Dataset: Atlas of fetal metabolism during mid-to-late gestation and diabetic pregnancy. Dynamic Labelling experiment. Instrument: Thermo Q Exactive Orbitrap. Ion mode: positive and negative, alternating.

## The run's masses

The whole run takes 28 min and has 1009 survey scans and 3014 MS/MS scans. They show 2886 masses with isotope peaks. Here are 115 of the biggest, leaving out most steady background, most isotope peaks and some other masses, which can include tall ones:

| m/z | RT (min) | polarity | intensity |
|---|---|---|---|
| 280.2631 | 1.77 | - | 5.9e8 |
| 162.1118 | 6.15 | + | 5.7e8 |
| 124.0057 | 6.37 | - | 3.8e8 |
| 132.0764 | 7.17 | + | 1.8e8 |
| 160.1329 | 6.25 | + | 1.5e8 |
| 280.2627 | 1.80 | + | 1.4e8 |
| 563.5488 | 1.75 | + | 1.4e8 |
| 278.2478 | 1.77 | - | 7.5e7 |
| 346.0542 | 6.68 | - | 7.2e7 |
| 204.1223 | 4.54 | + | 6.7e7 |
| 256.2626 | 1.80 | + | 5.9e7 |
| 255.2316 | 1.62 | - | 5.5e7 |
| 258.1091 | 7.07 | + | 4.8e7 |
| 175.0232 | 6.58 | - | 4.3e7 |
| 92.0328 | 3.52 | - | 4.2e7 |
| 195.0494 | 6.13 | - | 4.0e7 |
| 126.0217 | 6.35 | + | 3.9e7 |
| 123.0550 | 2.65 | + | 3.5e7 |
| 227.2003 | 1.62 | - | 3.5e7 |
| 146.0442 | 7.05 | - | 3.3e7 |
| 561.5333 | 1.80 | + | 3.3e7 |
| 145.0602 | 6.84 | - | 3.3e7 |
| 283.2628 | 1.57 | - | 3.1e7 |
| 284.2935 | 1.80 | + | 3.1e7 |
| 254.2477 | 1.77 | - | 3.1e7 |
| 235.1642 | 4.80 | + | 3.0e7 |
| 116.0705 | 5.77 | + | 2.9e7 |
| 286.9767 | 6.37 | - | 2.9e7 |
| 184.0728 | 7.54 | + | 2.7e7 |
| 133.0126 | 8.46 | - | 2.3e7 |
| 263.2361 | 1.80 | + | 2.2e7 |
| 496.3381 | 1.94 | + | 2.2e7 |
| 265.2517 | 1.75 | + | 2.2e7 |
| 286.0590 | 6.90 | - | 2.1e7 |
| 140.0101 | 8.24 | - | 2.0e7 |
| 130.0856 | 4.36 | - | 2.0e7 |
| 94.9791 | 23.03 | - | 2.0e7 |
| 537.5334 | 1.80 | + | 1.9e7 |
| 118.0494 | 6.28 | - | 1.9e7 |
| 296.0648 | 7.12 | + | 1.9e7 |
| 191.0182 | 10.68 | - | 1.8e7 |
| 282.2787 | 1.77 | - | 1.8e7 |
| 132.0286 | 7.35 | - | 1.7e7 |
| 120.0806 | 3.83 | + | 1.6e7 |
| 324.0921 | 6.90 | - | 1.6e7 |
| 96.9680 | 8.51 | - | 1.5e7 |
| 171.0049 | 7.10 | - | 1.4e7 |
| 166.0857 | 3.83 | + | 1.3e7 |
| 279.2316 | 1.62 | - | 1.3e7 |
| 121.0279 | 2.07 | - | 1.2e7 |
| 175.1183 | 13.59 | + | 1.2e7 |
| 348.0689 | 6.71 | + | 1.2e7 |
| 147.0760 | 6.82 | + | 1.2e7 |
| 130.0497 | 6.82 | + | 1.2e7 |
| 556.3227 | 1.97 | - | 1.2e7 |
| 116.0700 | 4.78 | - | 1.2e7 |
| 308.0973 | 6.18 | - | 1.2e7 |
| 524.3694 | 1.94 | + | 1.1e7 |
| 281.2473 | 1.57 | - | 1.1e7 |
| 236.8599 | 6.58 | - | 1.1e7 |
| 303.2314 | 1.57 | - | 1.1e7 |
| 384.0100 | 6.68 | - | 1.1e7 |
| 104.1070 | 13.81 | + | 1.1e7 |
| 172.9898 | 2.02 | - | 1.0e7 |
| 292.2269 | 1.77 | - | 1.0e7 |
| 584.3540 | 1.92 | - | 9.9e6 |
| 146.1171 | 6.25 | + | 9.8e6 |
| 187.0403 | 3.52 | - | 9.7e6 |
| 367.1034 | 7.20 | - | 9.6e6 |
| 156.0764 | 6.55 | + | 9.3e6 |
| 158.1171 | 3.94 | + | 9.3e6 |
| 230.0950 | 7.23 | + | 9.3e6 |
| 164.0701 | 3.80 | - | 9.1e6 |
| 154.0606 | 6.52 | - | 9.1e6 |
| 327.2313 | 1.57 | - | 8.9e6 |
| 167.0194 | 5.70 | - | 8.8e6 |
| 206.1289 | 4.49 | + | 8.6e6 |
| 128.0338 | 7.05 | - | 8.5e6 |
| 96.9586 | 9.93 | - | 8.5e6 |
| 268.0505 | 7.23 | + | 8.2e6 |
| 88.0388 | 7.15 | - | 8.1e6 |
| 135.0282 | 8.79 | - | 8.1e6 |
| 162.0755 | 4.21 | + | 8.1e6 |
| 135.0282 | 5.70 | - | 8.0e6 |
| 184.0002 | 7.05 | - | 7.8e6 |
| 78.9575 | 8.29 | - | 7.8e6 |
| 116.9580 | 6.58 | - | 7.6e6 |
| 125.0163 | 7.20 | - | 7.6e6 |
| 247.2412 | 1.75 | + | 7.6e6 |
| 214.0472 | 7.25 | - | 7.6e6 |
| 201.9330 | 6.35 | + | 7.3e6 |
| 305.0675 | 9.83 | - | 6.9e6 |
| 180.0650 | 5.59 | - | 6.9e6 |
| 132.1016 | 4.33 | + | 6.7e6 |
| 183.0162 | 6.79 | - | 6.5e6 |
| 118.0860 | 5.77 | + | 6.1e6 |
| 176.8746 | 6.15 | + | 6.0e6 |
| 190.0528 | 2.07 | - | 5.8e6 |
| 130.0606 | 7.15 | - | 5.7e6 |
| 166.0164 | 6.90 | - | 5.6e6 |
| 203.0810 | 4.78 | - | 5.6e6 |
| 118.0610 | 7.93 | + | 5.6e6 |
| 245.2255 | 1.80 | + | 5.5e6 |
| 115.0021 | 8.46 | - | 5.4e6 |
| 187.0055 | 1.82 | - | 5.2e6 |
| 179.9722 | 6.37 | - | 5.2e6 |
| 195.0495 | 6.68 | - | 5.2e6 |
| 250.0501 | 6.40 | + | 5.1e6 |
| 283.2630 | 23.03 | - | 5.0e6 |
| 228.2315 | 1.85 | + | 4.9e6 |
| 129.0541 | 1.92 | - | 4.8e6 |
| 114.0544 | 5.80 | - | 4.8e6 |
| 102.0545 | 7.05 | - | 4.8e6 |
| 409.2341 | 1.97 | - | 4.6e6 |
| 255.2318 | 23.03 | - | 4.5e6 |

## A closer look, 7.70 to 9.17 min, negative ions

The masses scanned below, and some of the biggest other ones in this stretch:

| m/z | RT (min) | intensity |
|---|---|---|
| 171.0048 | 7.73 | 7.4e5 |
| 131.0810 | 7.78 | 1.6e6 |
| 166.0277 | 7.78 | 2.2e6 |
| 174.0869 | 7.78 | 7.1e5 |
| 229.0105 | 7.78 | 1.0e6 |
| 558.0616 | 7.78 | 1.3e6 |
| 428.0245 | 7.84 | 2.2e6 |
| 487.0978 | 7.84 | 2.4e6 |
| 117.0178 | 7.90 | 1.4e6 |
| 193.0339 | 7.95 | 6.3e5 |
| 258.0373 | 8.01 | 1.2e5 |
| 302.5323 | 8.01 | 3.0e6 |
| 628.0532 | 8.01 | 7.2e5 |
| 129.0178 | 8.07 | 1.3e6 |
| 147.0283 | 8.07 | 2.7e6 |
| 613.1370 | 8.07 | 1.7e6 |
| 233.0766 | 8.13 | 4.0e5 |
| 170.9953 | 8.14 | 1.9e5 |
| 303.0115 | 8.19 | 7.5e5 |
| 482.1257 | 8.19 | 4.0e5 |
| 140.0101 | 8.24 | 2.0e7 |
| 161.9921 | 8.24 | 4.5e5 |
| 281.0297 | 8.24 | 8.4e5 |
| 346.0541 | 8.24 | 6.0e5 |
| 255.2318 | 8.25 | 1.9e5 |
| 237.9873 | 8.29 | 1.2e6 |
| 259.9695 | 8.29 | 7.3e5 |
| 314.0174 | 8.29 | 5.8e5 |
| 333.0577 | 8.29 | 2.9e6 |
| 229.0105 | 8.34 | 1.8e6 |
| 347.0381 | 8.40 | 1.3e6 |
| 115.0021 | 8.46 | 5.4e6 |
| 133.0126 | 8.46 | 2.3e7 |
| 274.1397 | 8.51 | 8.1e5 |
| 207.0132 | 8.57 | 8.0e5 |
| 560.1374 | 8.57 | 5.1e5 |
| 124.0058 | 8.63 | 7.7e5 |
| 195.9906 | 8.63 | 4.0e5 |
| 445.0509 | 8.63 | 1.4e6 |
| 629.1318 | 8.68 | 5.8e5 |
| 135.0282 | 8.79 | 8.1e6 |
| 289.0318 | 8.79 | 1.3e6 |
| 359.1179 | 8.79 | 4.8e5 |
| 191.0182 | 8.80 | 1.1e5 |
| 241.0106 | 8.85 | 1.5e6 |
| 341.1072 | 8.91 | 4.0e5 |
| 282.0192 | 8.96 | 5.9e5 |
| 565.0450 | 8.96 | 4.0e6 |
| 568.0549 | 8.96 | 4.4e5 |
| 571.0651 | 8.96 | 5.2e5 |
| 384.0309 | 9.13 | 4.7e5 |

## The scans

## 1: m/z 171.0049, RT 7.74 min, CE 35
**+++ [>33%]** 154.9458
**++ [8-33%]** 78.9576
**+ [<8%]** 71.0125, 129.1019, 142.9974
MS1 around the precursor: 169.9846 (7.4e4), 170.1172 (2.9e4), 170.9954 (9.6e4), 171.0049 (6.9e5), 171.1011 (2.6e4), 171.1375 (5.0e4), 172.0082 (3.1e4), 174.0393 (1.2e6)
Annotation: The ion is C3H8O6P-. A better scan would help confirm this. Much of the strong signal is not assigned to this ion.

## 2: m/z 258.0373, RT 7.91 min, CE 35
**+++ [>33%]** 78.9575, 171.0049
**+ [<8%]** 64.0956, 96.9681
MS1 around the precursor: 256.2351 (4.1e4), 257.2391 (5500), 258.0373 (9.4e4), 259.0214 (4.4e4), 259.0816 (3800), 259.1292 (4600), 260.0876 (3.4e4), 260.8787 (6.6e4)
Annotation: Tentative composition C6H13NO8P-. A better scan would help confirm this.

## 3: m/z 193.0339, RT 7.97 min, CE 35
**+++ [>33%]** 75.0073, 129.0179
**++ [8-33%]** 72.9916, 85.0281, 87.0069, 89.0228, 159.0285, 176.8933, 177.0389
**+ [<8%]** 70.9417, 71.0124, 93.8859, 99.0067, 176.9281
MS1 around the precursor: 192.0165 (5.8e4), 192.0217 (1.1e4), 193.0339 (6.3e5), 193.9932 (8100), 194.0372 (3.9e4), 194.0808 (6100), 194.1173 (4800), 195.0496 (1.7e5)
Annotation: Tentative composition C6H9O7-. Much of the strong signal is not assigned to this ion.

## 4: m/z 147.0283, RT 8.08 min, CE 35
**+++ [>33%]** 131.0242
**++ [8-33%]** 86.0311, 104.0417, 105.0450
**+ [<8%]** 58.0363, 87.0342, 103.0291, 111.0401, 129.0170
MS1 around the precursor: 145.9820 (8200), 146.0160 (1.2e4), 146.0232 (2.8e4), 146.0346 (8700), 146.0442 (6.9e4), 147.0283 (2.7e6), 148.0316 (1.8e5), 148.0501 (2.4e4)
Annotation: Tentative composition C5H7O5-. A better scan would help confirm this. Much of the strong signal is not assigned to this ion.

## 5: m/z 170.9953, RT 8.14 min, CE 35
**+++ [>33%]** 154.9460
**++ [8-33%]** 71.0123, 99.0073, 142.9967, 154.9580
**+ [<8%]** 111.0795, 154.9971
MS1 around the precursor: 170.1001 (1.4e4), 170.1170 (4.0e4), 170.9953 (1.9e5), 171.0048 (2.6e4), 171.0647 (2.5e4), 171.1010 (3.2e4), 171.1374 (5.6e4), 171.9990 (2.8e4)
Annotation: Likely inorganic or metal-containing ion. Confidence 0.80.

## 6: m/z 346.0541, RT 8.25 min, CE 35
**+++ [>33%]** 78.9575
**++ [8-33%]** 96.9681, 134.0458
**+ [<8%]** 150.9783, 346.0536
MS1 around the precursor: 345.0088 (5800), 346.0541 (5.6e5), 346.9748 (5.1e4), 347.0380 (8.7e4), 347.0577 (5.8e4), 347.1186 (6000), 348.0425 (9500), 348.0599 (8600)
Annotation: Tentative composition C10H13N5O7P-. A better scan would help confirm this. Much of the strong signal is not assigned to this ion.

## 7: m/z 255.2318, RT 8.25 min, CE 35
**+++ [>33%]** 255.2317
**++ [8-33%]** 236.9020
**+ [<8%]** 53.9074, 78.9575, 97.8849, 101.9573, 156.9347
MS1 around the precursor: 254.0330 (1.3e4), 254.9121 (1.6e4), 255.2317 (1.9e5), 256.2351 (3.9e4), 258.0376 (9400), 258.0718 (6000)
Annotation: Tentative composition C16H31O2-.

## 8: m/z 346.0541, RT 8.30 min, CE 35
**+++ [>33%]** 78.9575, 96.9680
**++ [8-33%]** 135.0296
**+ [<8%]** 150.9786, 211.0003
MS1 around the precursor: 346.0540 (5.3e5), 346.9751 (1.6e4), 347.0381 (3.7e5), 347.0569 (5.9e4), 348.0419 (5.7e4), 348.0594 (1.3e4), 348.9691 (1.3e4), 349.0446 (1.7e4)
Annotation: Tentative composition C10H13N5O7P-. A better scan would help confirm this. Much of the strong signal is not assigned to this ion.

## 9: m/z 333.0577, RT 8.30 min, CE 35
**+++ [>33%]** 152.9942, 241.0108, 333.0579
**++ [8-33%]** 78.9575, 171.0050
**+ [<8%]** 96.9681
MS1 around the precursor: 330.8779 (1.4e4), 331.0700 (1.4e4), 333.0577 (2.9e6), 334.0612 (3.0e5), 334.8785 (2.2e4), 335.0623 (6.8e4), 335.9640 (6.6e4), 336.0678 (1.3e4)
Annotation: Tentative composition C9H18O11P-. This ion alone may not settle the call. Much of the strong signal is not assigned to this ion.

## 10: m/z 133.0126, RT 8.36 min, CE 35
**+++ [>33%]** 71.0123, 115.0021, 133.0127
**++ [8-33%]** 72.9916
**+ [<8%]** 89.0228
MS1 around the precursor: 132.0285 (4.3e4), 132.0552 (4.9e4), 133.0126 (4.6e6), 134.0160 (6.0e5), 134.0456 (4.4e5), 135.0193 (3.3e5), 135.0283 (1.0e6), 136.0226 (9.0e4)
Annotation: Neutral losses: H2O to 115.0021, C2H4O2 to 72.9916.

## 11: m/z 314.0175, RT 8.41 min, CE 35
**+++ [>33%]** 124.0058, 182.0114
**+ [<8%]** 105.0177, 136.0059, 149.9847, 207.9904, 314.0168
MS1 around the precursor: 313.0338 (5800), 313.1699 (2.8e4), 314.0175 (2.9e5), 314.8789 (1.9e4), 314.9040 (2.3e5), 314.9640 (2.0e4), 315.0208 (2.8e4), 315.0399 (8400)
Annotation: Tentative composition C8H12NO10S-. Much of the strong signal is not assigned to this ion.

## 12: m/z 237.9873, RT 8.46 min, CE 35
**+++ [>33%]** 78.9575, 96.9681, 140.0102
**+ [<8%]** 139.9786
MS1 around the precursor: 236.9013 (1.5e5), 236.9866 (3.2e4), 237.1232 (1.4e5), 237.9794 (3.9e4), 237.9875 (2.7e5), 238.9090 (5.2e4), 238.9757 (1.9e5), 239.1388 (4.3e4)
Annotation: Likely inorganic or metal-containing ion. Confidence 0.80.

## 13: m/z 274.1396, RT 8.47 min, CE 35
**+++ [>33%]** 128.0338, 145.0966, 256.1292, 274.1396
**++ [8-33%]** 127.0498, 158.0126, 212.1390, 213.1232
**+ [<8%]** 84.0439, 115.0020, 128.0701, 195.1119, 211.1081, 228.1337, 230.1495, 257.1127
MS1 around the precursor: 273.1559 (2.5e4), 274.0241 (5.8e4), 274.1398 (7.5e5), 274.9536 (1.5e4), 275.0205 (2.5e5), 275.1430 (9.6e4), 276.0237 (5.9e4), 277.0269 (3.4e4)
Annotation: Tentative composition C11H20N3O5-. This spectrum alone may not be enough to confirm it.

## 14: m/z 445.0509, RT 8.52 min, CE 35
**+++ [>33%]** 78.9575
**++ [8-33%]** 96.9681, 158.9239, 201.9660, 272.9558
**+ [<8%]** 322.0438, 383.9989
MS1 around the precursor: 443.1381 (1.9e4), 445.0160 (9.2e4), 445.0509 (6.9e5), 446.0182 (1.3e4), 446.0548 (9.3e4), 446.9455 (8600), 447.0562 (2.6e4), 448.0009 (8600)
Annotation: Likely Cdp-ethanolamine, NCCOP(=O)(O)OP(=O)(O)OCC1OC(n2ccc(N)nc2=O)C(O)C1O (C11H20N4O11P2, [M-H]-). Much of the strong signal is not assigned to this ion.

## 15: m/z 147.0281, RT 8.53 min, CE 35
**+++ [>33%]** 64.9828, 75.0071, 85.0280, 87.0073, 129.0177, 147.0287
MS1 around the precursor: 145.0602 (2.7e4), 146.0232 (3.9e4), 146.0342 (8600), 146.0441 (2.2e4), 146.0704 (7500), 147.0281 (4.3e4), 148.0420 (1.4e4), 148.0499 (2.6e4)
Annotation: The ion is C5H7O5-.

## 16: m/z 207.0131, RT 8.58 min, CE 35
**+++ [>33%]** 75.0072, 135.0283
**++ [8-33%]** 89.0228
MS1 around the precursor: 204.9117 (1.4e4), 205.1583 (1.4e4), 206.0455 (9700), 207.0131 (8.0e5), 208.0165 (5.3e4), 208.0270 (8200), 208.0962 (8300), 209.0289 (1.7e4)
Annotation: Tentative composition C6H7O8-. A better scan would help confirm this. Much of the strong signal is not assigned to this ion.

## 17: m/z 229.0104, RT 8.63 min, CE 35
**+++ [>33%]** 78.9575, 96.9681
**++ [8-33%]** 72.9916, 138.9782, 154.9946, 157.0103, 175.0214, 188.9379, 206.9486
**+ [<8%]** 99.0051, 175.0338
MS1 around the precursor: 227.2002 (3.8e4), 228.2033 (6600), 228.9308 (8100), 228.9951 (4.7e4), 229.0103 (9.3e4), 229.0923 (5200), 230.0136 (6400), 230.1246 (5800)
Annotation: Tentative composition C5H10O8P-. This ion alone may not settle the call. Much of the strong signal is not assigned to this ion.

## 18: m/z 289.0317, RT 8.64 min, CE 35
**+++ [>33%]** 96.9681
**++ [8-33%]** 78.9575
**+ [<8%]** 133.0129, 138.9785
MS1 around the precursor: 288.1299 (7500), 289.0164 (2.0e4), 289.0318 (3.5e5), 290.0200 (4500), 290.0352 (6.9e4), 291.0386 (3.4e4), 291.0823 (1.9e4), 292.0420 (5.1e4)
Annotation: C7H14O10P-; most likely C7H15O10P as [M-H]-. No structure assigned. Much of the strong signal is not assigned to this ion.

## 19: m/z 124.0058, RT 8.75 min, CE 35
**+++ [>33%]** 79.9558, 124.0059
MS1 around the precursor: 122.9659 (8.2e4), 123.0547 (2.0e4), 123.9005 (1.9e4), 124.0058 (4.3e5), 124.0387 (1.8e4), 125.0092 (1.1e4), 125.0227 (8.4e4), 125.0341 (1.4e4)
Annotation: Likely inorganic or metal-containing ion. A better scan would help confirm this. Confidence 0.77.

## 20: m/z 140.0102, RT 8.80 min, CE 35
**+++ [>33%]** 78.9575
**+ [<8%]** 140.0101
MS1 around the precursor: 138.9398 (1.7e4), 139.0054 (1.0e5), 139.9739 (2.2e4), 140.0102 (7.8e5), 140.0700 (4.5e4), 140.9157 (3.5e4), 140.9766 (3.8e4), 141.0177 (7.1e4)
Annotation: The ion is C2H7NO4P-. Much of the strong signal is not assigned to this ion.

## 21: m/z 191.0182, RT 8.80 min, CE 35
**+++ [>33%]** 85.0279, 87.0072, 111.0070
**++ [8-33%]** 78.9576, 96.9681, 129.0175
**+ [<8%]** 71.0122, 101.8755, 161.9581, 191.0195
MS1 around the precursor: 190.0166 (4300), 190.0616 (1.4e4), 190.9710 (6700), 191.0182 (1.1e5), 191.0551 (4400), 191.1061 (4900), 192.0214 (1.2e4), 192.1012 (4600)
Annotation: The ion is C6H7O7-. A better scan would help confirm this. Much of the strong signal is not assigned to this ion.

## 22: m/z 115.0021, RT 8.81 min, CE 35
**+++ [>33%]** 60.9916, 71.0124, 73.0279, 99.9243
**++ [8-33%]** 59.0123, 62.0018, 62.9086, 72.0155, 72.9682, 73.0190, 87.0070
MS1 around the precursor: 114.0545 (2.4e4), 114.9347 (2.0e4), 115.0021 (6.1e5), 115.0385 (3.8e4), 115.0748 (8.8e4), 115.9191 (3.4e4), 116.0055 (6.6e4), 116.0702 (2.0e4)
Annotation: Neutral losses: CO to 87.0070, CO2 to 71.0124.

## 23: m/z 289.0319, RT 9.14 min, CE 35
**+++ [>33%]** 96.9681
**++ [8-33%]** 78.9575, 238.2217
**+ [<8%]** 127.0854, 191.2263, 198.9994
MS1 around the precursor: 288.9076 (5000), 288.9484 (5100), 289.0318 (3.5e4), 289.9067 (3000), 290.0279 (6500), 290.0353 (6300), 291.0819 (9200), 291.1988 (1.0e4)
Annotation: C7H14O10P-; most likely C7H15O10P as [M-H]-. No structure assigned. Much of the strong signal is not assigned to this ion.

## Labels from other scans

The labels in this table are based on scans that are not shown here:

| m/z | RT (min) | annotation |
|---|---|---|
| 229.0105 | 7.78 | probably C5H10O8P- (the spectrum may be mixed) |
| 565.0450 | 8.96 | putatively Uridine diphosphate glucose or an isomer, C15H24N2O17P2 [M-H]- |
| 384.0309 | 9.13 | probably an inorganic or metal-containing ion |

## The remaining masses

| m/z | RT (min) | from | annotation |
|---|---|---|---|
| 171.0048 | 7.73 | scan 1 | probably C3H8O6P- (the spectrum may be mixed) |
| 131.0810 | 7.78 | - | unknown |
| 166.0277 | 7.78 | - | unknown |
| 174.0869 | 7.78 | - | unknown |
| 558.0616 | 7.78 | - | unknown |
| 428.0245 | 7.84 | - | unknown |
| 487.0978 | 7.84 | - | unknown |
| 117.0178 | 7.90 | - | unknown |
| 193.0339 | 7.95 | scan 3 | tentatively C6H9O7- (the spectrum may be mixed) |
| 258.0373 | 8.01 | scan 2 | tentatively C6H13NO8P- |
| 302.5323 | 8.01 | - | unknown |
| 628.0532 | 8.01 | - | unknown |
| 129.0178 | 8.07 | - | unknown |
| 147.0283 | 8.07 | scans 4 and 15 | tentatively C5H7O5- (the spectrum may be mixed) |
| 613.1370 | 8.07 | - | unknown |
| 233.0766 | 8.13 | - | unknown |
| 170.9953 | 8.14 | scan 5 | probably an inorganic or metal-containing ion |
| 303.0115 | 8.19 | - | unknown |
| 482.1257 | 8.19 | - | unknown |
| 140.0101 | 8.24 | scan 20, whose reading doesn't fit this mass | unknown |
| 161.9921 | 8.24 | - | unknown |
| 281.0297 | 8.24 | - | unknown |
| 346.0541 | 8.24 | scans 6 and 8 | tentatively C10H13N5O7P- (the spectrum may be mixed) |
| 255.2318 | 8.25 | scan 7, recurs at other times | tentatively C16H31O2- (perhaps background, or a peak's tail) |
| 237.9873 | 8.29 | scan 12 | probably an inorganic or metal-containing ion |
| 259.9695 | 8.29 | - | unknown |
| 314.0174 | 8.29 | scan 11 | tentatively C8H12NO10S- (the spectrum may be mixed) |
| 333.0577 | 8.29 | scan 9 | tentatively C9H18O11P- (the spectrum may be mixed) |
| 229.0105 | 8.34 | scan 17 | tentatively C5H10O8P- (the spectrum may be mixed) |
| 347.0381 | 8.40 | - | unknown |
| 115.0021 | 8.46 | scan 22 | unknown |
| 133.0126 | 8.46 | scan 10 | unknown |
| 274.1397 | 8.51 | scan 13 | tentatively C11H20N3O5- |
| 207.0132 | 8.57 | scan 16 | tentatively C6H7O8- (the spectrum may be mixed) |
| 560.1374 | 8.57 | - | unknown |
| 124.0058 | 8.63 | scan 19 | probably an inorganic or metal-containing ion |
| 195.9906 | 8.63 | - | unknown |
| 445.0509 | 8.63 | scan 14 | likely Cdp-ethanolamine, C11H20N4O11P2 [M-H]- (the spectrum may be mixed) |
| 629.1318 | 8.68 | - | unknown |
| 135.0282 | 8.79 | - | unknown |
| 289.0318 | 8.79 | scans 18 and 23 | probably C7H15O10P [M-H]- (the spectrum may be mixed) |
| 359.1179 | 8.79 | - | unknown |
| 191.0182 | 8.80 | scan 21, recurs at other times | probably C6H7O7- (the spectrum may be mixed) (perhaps background, or a peak's tail) |
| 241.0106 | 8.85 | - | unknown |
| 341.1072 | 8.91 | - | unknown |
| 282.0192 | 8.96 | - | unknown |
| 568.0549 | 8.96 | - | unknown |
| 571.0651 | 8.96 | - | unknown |